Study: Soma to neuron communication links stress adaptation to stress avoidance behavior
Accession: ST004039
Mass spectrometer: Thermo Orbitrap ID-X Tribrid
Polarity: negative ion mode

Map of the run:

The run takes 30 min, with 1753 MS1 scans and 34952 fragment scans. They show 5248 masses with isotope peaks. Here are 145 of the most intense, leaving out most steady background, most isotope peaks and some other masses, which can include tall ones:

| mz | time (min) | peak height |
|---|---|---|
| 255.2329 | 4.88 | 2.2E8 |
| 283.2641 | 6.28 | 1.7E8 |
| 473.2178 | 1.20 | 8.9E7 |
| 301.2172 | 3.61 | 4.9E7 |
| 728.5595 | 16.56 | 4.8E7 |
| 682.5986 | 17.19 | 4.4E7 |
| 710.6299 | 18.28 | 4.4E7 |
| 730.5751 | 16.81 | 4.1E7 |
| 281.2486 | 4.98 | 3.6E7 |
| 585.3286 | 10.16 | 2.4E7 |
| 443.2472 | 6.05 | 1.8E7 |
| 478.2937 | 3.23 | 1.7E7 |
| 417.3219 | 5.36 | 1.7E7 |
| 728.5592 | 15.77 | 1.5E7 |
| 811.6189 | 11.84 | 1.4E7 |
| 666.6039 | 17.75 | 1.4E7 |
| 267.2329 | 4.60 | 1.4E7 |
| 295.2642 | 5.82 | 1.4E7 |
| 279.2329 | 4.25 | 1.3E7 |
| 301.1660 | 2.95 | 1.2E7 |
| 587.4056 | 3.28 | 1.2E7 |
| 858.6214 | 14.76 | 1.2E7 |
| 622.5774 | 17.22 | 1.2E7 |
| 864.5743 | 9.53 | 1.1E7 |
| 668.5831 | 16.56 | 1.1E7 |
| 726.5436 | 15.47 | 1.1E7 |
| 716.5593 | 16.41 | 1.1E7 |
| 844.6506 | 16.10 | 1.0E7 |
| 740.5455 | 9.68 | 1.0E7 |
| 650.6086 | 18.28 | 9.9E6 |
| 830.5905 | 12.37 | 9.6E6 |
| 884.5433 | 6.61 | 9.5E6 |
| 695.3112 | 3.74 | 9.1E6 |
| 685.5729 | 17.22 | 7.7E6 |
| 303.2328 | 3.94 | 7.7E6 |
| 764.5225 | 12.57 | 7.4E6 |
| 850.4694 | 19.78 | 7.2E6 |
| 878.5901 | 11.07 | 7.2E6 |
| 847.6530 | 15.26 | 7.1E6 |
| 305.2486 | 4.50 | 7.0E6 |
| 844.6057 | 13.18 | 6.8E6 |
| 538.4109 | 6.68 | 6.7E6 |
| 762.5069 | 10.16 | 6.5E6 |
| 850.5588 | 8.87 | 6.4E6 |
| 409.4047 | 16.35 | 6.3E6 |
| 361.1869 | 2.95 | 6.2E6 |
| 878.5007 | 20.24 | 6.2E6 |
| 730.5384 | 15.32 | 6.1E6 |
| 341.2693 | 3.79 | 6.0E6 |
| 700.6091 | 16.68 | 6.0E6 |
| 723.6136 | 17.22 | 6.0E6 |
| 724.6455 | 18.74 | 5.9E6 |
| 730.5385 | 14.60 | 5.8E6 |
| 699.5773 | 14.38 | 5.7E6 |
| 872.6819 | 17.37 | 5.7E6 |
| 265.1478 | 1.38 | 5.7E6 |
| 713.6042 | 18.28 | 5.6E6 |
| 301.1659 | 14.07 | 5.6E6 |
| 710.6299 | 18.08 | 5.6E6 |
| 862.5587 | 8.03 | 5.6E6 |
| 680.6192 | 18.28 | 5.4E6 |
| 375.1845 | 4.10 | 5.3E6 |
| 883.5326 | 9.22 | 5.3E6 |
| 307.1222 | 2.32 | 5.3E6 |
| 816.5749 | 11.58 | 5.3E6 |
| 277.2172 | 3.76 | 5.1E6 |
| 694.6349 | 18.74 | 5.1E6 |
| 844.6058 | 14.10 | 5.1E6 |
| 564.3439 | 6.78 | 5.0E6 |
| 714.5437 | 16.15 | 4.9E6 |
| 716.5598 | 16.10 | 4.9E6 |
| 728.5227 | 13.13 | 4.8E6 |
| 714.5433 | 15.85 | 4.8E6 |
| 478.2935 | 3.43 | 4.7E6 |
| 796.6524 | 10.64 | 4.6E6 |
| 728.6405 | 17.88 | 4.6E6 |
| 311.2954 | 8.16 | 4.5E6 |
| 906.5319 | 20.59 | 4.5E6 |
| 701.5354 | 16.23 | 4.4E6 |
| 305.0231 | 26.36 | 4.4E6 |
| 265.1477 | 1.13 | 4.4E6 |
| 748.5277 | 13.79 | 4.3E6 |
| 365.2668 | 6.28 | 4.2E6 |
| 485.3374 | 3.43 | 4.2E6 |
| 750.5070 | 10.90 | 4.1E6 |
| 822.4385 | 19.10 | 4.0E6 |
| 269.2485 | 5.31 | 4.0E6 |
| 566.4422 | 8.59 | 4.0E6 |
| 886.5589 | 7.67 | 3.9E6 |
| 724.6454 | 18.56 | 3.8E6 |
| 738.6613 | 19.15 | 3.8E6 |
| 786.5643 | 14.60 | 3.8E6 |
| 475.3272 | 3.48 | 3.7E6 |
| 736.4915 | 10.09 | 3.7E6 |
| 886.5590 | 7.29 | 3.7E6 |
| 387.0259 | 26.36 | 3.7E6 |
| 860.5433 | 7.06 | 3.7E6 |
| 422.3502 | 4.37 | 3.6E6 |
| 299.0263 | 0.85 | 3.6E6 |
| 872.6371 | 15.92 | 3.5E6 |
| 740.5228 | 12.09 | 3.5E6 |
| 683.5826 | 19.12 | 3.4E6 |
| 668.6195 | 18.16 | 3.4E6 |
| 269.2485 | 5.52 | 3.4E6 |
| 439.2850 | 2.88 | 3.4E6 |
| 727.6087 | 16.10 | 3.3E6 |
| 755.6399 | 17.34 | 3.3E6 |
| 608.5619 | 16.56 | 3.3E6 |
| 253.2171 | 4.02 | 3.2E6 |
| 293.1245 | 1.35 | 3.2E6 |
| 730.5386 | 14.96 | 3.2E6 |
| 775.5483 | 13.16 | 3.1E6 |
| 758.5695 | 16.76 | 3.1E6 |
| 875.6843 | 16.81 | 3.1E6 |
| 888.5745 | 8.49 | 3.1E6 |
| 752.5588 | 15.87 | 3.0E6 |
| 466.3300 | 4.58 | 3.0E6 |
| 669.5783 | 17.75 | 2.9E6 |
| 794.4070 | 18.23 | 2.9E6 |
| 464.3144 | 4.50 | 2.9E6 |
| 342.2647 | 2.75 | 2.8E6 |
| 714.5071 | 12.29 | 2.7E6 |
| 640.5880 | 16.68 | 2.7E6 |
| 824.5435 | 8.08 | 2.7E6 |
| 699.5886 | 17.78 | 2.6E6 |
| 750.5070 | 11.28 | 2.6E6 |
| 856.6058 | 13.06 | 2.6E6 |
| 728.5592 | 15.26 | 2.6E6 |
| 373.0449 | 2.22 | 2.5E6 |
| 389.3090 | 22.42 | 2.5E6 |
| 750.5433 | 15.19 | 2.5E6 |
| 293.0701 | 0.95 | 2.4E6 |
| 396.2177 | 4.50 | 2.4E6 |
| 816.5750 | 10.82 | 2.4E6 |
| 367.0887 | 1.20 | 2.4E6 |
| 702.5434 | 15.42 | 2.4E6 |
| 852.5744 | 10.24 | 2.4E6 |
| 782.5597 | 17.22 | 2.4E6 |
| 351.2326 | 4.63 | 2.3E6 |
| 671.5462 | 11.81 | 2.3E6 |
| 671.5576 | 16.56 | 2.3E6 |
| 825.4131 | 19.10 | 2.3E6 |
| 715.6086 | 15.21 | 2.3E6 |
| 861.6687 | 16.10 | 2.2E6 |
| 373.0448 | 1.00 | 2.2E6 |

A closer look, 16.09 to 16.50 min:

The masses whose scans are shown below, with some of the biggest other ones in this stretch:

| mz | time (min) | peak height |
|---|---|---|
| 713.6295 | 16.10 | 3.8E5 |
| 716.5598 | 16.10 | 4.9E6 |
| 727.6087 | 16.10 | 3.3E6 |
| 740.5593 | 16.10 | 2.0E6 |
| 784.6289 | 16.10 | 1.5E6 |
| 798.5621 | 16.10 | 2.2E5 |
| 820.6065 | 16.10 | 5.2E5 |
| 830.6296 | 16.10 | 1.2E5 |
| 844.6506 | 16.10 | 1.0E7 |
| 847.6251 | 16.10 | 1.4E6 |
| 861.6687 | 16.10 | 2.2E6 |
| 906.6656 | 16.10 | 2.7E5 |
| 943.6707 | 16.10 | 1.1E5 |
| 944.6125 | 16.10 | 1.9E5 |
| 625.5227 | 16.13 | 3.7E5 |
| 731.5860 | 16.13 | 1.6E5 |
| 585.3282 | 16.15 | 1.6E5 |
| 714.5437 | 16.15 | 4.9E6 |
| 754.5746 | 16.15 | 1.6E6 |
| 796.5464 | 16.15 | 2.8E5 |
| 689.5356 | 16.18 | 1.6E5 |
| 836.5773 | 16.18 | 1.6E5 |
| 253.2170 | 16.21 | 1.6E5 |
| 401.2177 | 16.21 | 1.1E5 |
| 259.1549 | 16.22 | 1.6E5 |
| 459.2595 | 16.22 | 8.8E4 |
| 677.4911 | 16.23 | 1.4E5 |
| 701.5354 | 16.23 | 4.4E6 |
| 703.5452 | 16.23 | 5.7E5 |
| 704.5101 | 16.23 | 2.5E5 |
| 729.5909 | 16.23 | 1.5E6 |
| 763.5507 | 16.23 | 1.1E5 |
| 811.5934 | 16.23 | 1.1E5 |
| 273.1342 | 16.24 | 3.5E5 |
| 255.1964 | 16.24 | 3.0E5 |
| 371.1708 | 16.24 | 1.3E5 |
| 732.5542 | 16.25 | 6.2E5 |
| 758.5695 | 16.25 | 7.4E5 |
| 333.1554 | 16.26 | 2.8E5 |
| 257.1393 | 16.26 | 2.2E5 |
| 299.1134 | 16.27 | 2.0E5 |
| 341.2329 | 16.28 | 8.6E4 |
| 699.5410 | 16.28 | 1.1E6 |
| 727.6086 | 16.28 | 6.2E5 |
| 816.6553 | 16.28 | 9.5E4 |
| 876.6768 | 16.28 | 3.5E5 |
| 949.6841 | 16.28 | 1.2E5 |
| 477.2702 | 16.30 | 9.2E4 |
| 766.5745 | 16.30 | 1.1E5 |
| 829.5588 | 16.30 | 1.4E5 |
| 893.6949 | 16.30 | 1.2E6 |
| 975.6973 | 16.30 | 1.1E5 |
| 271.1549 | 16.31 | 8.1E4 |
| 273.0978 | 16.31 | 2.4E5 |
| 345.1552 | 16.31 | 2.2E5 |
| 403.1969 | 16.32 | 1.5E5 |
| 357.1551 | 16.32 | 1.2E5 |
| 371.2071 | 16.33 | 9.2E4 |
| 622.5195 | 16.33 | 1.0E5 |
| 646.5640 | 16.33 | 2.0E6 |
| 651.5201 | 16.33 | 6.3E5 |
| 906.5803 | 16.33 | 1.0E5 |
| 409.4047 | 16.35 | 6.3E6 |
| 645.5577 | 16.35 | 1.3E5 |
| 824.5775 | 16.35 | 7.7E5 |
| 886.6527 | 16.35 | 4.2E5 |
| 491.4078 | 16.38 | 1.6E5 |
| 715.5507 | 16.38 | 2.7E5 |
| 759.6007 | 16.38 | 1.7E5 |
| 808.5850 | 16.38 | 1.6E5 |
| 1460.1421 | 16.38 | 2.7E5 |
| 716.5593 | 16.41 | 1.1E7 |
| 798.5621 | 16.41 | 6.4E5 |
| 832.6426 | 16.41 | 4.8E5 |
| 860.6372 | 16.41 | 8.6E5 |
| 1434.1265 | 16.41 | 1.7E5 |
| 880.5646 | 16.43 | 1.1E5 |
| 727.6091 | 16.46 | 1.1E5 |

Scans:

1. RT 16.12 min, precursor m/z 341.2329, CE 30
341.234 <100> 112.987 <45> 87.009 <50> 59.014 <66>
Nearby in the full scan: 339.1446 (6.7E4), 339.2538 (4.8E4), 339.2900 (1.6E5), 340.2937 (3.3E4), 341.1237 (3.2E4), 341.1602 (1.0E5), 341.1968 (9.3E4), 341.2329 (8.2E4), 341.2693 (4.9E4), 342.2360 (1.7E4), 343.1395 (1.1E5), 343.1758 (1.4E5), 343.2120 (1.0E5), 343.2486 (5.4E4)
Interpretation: Ion formula C19H33O5-; adduct and structure open.
Assigned peaks: 59.014 C2H3O2-; 87.009 C3H3O3-; 341.234 precursor

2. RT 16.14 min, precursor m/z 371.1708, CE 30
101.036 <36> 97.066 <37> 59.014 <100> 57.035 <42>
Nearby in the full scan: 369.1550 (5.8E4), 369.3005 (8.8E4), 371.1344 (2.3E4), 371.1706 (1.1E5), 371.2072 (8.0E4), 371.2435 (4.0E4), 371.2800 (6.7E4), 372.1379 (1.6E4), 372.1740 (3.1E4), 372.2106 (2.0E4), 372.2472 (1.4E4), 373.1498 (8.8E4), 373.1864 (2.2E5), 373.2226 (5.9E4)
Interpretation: Tentative composition C18H27O8-. The spectrum may be mixed.
Assigned peaks: 57.035 C3H5O-; 59.014 C2H3O2-; 97.066 C6H9O-

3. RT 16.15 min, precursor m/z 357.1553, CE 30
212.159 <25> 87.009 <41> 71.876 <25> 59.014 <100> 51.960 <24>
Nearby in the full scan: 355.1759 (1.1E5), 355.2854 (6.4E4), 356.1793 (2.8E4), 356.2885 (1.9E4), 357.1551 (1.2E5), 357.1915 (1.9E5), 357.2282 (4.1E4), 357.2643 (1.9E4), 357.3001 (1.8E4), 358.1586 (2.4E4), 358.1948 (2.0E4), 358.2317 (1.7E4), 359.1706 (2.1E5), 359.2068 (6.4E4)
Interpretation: Tentative composition C17H25O8-. The spectrum may be mixed.
Assigned peaks: 59.014 C2H3O2-; 87.009 C3H3O3-

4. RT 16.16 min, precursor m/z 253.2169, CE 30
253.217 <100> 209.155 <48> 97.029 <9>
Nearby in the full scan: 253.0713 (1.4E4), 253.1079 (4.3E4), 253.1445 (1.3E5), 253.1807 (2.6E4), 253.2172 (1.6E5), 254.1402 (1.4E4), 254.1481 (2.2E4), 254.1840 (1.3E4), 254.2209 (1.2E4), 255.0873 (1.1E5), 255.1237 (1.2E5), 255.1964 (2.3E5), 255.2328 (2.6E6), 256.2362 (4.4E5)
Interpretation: C16H29O2-; most likely C16H30O2 as [M-H]-. No structure assigned. This scan alone may not settle the call. The spectrum may be mixed.
Assigned peaks: 97.029 C5H5O2- (C11H24 lost); 209.155 C13H21O2- (C3H8 lost); 253.217 precursor

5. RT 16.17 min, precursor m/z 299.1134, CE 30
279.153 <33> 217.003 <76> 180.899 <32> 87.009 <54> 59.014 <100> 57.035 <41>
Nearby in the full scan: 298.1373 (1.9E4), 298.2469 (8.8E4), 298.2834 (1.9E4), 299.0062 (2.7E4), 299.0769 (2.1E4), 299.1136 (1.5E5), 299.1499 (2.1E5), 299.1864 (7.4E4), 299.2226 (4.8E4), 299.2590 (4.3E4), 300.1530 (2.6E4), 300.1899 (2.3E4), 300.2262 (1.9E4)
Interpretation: Tentative composition C14H19O7-. The spectrum may be mixed.
Assigned peaks: 57.035 C3H5O-; 59.014 C2H3O2-; 87.009 C3H3O3-

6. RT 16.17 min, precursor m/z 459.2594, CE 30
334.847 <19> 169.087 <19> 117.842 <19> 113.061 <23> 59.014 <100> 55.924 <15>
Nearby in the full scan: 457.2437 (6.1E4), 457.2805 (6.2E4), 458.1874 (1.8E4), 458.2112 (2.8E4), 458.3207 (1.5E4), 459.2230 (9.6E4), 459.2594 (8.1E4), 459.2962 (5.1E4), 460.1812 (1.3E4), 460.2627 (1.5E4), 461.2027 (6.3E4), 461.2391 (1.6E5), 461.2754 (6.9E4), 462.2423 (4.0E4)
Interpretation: Tentative composition C23H39O9-. The spectrum may be mixed.
Assigned peaks: 59.014 C2H3O2-; 113.061 C6H9O2-; 169.087 C9H13O3-

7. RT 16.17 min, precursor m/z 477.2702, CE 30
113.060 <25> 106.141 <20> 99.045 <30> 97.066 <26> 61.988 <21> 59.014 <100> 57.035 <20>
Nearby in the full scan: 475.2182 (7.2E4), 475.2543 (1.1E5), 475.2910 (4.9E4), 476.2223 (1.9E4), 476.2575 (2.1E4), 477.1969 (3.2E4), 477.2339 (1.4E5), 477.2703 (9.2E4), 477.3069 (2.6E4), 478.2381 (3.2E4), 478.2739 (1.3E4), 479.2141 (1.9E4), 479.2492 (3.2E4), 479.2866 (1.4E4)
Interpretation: Tentative composition C23H41O10-. Another ion of the same compound would help confirm this. The spectrum may be mixed.
Assigned peaks: 57.035 C3H5O-; 59.014 C2H3O2-; 97.066 C6H9O-; 99.045 C5H7O2-; 113.060 C6H9O2-

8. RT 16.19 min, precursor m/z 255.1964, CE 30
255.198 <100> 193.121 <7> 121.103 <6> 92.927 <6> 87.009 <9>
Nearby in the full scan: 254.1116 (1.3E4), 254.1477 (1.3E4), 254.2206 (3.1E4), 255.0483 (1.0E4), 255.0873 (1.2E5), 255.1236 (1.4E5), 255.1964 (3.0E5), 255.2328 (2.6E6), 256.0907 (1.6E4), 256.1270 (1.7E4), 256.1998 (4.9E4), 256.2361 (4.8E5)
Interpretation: Ion formula C15H27O3-; adduct and structure open.
Assigned peaks: 87.009 C3H3O3- (C12H24 lost); 121.103 C9H13- (C6H14O3 lost); 255.198 precursor

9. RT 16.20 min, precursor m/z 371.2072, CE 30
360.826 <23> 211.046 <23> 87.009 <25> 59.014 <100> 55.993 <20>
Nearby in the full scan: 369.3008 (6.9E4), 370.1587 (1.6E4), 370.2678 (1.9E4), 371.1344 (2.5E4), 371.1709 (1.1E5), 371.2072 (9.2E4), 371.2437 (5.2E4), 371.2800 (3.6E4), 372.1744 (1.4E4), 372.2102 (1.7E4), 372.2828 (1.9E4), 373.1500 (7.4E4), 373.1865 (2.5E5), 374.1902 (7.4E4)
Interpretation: Ion formula C19H31O7-; adduct and structure open.
Assigned peaks: 59.014 C2H3O2-; 87.009 C3H3O3-

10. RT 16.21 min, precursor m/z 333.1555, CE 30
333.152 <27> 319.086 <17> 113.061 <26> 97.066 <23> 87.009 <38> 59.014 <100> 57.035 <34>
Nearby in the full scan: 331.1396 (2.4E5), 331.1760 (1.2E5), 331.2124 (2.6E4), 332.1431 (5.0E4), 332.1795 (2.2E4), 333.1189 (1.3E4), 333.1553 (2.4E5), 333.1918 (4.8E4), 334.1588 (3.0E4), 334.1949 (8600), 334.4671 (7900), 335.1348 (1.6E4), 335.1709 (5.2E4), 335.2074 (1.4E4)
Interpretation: Ion formula C15H25O8-; adduct and structure open.
Assigned peaks: 57.035 C3H5O-; 59.014 C2H3O2-; 87.009 C3H3O3-; 97.066 C6H9O-; 113.061 C6H9O2-; 333.152 precursor

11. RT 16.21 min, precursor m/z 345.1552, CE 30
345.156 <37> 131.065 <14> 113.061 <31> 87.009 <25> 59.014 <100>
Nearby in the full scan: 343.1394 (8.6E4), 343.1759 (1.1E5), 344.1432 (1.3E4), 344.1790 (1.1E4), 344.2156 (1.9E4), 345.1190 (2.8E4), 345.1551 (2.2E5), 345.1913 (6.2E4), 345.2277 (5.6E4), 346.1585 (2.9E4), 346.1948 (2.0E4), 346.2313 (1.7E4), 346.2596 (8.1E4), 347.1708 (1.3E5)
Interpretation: Ion formula C16H25O8-; adduct and structure open.
Assigned peaks: 59.014 C2H3O2-; 87.009 C3H3O3-; 113.061 C6H9O2-; 345.156 precursor

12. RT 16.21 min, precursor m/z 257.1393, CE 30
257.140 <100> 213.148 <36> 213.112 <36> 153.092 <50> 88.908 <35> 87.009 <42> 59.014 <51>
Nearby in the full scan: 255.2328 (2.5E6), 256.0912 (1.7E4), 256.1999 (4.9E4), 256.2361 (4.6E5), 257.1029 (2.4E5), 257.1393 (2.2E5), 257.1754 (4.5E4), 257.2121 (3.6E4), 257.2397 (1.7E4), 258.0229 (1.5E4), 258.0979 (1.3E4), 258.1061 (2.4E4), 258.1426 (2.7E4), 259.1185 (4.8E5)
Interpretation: Ion formula C13H21O5-; adduct and structure open.
Assigned peaks: 59.014 C2H3O2- (C11H18O3 lost); 87.009 C3H3O3- (C10H18O2 lost); 153.092 C9H13O2- (C4H8O3 lost); 213.112 C11H17O4- (C2H4O lost); 257.140 precursor

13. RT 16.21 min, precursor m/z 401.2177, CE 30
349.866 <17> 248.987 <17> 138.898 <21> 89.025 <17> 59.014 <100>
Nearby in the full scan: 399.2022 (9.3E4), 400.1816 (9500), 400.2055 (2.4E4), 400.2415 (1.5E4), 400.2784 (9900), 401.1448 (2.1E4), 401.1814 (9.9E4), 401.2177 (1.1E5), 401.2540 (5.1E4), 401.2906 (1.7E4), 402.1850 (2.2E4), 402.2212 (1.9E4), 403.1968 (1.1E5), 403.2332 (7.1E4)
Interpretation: Ion formula C20H33O8-; adduct and structure open.
Assigned peaks: 59.014 C2H3O2-; 89.025 C3H5O3-

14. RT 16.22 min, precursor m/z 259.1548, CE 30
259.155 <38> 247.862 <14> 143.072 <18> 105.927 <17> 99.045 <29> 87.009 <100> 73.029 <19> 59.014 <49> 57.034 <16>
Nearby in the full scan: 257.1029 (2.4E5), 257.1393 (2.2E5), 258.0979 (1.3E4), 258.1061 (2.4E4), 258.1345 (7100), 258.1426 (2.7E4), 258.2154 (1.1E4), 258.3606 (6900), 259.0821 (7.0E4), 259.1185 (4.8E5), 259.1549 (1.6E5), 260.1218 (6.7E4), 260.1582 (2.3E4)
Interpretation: Ion formula C13H23O5-; adduct and structure open.
Assigned peaks: 57.034 C3H5O-; 59.014 C2H3O2-; 73.029 C3H5O2- (C10H18O3 lost); 87.009 C3H3O3- (C10H20O2 lost); 99.045 C5H7O2- (C8H16O3 lost); 143.072 C7H11O3- (C6H12O2 lost); 259.155 precursor

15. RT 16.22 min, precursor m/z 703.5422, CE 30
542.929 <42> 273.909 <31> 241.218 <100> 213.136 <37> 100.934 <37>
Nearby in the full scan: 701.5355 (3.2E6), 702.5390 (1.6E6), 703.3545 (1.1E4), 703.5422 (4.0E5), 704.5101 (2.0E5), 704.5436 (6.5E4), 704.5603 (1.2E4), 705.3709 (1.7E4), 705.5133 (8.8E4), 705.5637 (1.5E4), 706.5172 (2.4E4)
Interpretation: Tentative composition C43H73O7-. What was isolated is the M+2 isotope of that ion.

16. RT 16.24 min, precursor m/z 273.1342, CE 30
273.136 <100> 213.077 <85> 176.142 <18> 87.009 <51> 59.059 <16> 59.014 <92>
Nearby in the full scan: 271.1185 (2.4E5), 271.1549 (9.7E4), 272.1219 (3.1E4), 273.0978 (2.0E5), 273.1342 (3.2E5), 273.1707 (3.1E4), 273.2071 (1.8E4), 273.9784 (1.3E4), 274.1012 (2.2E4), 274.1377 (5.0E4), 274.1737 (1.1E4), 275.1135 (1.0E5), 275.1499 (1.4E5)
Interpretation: Ion formula C13H21O6-; adduct and structure open.
Assigned peaks: 59.014 C2H3O2-; 87.009 C3H3O3- (C10H18O3 lost); 213.077 C10H13O5- (C3H8O lost); 273.136 precursor

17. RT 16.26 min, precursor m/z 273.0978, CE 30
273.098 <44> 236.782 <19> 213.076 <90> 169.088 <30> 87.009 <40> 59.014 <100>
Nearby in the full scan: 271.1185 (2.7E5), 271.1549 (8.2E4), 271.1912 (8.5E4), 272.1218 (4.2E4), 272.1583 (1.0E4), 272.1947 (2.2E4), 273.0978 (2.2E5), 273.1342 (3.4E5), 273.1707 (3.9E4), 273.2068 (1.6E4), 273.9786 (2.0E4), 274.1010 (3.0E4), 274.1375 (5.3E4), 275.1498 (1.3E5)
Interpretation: Ion formula C12H17O7-; adduct and structure open.
Assigned peaks: 59.014 C2H3O2-; 87.009 C3H3O3- (C9H14O4 lost); 213.076 C10H13O5- (C2H4O2 lost); 273.098 precursor

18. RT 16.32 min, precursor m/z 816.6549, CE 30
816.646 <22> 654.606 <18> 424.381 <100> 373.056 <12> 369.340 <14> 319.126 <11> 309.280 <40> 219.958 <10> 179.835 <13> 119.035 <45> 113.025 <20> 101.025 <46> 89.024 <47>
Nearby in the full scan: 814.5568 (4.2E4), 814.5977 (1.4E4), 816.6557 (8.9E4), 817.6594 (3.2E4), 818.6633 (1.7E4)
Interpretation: Ion formula C46H90NO10-; adduct and structure open.
Assigned peaks: 89.024 C3H5O3-; 101.025 C4H5O3-; 113.025 C5H5O3-; 119.035 C4H7O4-; 309.280 C20H37O2-; 369.340 C26H43N-•

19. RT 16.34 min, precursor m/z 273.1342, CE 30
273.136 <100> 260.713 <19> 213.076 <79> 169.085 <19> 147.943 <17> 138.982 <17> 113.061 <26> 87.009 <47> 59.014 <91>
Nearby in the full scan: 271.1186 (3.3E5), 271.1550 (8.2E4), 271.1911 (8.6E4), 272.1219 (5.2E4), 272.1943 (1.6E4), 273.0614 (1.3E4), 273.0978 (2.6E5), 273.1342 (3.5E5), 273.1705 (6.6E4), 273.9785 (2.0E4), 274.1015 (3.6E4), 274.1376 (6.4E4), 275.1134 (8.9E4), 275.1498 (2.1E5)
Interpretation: Ion formula C13H21O6-; adduct and structure open.
Assigned peaks: 59.014 C2H3O2-; 87.009 C3H3O3- (C10H18O3 lost); 113.061 C6H9O2- (C7H12O4 lost); 213.076 C10H13O5- (C3H8O lost); 273.136 precursor

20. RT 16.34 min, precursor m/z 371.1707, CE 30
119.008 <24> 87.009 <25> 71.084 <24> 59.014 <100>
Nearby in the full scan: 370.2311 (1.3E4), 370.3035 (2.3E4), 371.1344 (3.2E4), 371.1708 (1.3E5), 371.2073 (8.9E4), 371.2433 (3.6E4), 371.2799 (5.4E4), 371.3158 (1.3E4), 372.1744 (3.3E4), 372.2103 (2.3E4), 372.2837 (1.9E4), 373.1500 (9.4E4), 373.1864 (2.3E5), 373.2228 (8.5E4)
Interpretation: Ion formula C18H27O8-; adduct and structure open.
Assigned peaks: 59.014 C2H3O2-; 87.009 C3H3O3-

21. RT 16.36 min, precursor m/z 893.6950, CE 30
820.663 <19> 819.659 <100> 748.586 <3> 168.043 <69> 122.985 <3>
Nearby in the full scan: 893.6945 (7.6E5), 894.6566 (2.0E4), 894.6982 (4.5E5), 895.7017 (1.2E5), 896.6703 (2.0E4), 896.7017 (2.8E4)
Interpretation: A weak lead: SM 41:0;O4, C46H95N2O8P, [M+CH3COO]-.
Assigned peaks: 168.043 C4H11NO4P-; 819.659 C45H92N2O8P- (C3H6O2 lost)

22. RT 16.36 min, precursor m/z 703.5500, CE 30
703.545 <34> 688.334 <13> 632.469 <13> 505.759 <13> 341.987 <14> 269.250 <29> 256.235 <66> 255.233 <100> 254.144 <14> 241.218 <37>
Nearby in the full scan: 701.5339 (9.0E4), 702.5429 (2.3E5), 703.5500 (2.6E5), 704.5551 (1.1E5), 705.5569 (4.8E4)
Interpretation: Tentative composition C43H75O7-. This scan alone may not settle the call.

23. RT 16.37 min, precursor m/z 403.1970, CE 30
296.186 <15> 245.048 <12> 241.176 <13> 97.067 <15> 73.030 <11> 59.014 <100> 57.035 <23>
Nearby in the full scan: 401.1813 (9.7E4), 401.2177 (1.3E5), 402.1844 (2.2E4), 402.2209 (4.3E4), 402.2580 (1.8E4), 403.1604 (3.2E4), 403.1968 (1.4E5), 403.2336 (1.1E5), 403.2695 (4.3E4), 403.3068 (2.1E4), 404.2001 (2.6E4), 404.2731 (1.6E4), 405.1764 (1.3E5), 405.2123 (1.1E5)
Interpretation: Ion formula C19H31O9-; adduct and structure open.
Assigned peaks: 57.035 C3H5O-; 59.014 C2H3O2-; 73.030 C3H5O2-; 97.067 C6H9O-

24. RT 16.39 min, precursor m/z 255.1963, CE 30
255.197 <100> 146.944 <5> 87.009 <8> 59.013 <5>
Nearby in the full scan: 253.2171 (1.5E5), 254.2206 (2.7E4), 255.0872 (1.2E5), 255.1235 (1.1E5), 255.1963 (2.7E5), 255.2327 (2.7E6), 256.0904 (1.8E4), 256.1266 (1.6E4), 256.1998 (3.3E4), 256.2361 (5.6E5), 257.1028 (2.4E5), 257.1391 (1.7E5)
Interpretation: Ion formula C15H27O3-; adduct and structure open.
Assigned peaks: 59.013 C2H3O2- (C13H24O lost); 87.009 C3H3O3- (C12H24 lost); 255.197 precursor

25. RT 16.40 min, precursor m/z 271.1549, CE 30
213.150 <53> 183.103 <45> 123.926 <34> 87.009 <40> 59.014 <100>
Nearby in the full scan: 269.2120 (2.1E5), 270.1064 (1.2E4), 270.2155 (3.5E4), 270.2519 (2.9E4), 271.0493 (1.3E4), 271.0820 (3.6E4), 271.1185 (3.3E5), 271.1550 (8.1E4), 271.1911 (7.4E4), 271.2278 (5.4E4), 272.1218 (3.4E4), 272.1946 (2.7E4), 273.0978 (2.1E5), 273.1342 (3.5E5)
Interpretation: Ion formula C14H23O5-; adduct and structure open.
Assigned peaks: 59.014 C2H3O2-; 87.009 C3H3O3- (C11H20O2 lost); 183.103 C10H15O3- (C4H8O2 lost); 213.150 C12H21O3- (C2H2O2 lost)

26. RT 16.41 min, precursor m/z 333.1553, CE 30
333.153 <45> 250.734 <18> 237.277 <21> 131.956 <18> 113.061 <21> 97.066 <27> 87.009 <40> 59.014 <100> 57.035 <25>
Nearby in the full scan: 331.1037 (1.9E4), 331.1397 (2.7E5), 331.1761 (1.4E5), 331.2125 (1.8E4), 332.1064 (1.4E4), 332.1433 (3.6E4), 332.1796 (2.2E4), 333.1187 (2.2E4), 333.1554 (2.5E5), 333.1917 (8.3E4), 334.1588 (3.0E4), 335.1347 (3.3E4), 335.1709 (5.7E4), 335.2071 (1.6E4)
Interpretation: Ion formula C15H25O8-; adduct and structure open.
Assigned peaks: 57.035 C3H5O-; 59.014 C2H3O2-; 87.009 C3H3O3-; 97.066 C6H9O-; 113.061 C6H9O2-; 333.153 precursor

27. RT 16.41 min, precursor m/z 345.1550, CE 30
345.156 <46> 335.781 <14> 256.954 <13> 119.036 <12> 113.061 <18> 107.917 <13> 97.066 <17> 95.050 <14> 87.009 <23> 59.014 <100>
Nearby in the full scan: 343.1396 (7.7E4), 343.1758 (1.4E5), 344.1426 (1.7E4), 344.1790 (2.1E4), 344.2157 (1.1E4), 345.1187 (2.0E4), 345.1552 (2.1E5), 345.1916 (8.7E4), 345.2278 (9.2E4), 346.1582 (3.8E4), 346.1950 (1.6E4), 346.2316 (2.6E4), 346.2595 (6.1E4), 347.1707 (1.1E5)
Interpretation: Tentative composition C16H25O8-.
Assigned peaks: 59.014 C2H3O2-; 87.009 C3H3O3-; 95.050 C6H7O-; 97.066 C6H9O-; 113.061 C6H9O2-; 345.156 precursor

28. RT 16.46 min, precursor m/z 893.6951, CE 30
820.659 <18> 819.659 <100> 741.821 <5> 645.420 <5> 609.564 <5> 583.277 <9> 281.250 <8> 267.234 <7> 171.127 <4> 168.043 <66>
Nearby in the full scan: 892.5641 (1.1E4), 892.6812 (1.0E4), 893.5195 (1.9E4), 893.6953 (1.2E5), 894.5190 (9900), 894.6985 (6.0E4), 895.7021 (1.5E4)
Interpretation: A weak lead: SM 41:0;O4, C46H95N2O8P, [M+CH3COO]-.
Assigned peaks: 168.043 C4H11NO4P-; 267.234 C17H31O2-; 819.659 C45H92N2O8P- (C3H6O2 lost)

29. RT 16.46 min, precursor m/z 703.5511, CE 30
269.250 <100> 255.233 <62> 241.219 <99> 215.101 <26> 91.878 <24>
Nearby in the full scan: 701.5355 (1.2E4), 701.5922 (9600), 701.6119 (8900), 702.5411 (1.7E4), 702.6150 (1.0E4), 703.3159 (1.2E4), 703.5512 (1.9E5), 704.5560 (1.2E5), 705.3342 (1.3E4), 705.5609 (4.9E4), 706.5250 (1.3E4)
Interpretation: Tentative composition C43H75O7-. This scan alone may not settle the call.

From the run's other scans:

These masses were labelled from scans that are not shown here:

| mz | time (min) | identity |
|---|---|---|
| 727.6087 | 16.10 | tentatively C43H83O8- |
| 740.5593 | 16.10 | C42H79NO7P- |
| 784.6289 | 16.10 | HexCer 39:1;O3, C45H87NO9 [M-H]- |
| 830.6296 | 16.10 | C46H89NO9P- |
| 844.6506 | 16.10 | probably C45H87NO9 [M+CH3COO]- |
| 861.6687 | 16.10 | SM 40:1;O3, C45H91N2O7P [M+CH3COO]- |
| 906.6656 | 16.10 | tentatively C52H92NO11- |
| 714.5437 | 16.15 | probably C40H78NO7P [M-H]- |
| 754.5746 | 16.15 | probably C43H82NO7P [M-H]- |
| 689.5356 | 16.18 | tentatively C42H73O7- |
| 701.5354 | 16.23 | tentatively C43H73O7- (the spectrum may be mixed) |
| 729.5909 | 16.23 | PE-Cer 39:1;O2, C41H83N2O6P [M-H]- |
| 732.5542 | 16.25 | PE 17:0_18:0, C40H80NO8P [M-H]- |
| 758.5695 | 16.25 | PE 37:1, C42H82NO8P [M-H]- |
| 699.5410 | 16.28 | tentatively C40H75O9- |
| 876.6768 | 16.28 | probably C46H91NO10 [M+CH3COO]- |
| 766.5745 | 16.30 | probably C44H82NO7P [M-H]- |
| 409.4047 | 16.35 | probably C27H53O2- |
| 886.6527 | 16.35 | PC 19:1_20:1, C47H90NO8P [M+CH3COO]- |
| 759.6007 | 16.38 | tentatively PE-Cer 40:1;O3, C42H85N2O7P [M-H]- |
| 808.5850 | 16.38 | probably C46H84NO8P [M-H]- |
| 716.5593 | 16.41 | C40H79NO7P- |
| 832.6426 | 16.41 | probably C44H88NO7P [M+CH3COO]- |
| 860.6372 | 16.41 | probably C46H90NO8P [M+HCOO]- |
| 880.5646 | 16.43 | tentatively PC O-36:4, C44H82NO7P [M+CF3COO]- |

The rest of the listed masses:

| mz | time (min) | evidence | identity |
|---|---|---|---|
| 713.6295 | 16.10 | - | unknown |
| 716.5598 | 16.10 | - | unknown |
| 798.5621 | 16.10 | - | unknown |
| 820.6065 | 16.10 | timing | probably [M+Cl]- of the molecule that gives 784.6289 (HexCer 39:1;O3) |
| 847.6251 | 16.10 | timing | probably [M+NO3]- of the molecule that gives 784.6289 (HexCer 39:1;O3) |
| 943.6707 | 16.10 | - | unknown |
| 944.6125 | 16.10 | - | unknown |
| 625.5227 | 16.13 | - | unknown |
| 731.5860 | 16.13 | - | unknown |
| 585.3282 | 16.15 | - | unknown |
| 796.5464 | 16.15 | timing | probably [M-H+CH3COONa]- of the molecule that gives 714.5437 (C40H78NO7P) |
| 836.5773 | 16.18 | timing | probably [M-H+CH3COONa]- of the molecule that gives 754.5746 (C43H82NO7P) |
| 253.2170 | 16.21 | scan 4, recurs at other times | probably C16H30O2 [M-H]- (the spectrum may be mixed) (perhaps background, or a peak's tail) |
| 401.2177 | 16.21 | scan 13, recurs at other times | C20H33O8- (perhaps background, or a peak's tail) |
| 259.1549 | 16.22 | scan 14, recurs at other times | C13H23O5- (perhaps background, or a peak's tail) |
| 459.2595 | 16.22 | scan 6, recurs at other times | tentatively C23H39O9- (the spectrum may be mixed) (perhaps background, or a peak's tail) |
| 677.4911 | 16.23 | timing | probably [M+Cl]- of the molecule that gives 701.5354 (tentatively C41H70O5) |
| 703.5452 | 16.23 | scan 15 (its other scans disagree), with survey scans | probably an isotope peak of 701.5354 |
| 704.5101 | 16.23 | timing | probably [M+NO3]- of the molecule that gives 701.5354 (tentatively C41H70O5) |
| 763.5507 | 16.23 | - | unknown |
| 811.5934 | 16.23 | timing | probably [M-H+CH3COONa]- of the molecule that gives 729.5909 (PE-Cer 39:1;O2) |
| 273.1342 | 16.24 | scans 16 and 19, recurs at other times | C13H21O6- (perhaps background, or a peak's tail) |
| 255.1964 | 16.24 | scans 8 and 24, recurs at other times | C15H27O3- (perhaps background, or a peak's tail) |
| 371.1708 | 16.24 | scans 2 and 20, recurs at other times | tentatively C18H27O8- (the spectrum may be mixed) (perhaps background, or a peak's tail) |
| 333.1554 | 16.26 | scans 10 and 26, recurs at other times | C15H25O8- (perhaps background, or a peak's tail) |
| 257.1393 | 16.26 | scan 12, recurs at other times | C13H21O5- (perhaps background, or a peak's tail) |
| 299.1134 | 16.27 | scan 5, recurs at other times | tentatively C14H19O7- (the spectrum may be mixed) (perhaps background, or a peak's tail) |
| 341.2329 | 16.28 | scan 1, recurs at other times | C19H33O5- (perhaps background, or a peak's tail) |
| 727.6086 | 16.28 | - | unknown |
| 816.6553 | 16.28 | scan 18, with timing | probably [M-H]- of the molecule that gives 876.6768 (C46H91NO10) |
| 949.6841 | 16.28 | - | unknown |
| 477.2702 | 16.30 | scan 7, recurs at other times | tentatively C23H41O10- (the spectrum may be mixed) (perhaps background, or a peak's tail) |
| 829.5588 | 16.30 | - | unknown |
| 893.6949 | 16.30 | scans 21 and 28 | tentatively SM 41:0;O4, C46H95N2O8P [M+CH3COO]- |
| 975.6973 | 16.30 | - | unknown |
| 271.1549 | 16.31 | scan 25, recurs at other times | C14H23O5- (perhaps background, or a peak's tail) |
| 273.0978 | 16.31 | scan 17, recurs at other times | C12H17O7- (perhaps background, or a peak's tail) |
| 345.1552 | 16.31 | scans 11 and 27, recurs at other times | C16H25O8- (perhaps background, or a peak's tail) |
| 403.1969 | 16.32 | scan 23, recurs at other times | C19H31O9- (perhaps background, or a peak's tail) |
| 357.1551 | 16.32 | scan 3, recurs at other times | tentatively C17H25O8- (the spectrum may be mixed) (perhaps background, or a peak's tail) |
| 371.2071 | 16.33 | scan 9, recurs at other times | C19H31O7- (perhaps background, or a peak's tail) |
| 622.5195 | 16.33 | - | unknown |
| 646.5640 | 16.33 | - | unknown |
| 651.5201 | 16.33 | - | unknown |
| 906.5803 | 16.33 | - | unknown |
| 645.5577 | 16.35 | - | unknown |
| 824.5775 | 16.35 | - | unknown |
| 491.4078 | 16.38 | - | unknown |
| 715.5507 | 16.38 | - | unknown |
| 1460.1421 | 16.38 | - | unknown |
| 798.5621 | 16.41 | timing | probably [M-H+CH3COONa]- of the molecule that gives 716.5593 (C40H80NO7P) |
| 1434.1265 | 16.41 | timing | probably [2M-H]- of the molecule that gives 716.5593 (C40H80NO7P) |
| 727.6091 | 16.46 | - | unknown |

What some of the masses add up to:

- At 16.10 min, 3 masses probably come from one molecule, HexCer 39:1;O3 (C45H87NO9): 784.6289 [M-H]-, 820.6065 [M+Cl]- and 847.6251 [M+NO3]-.
- At 16.15 min, 2 masses probably come from one molecule, C40H78NO7P: 714.5437 [M-H]- and 796.5464 [M-H+CH3COONa]-.
- At 16.15 min, 2 masses probably come from one molecule, C43H82NO7P: 754.5746 [M-H]- and 836.5773 [M-H+CH3COONa]-.
- At 16.23 min, 2 masses probably come from one molecule, PE-Cer 39:1;O2 (C41H83N2O6P): 729.5909 [M-H]- and 811.5934 [M-H+CH3COONa]-.
- At 16.23 min, 3 masses probably come from one molecule, C41H70O5: 701.5354 [M+CH3COO]-, 677.4911 [M+Cl]- and 704.5101 [M+NO3]-.
- At 16.28 min, 2 masses probably come from one molecule, C46H91NO10: 876.6768 [M+CH3COO]- and 816.6553 [M-H]-.
- At 16.41 min, 3 masses probably come from one molecule, C40H80NO7P: 716.5593 [M-H]-, 798.5621 [M-H+CH3COONa]- and 1434.1265 [2M-H]-.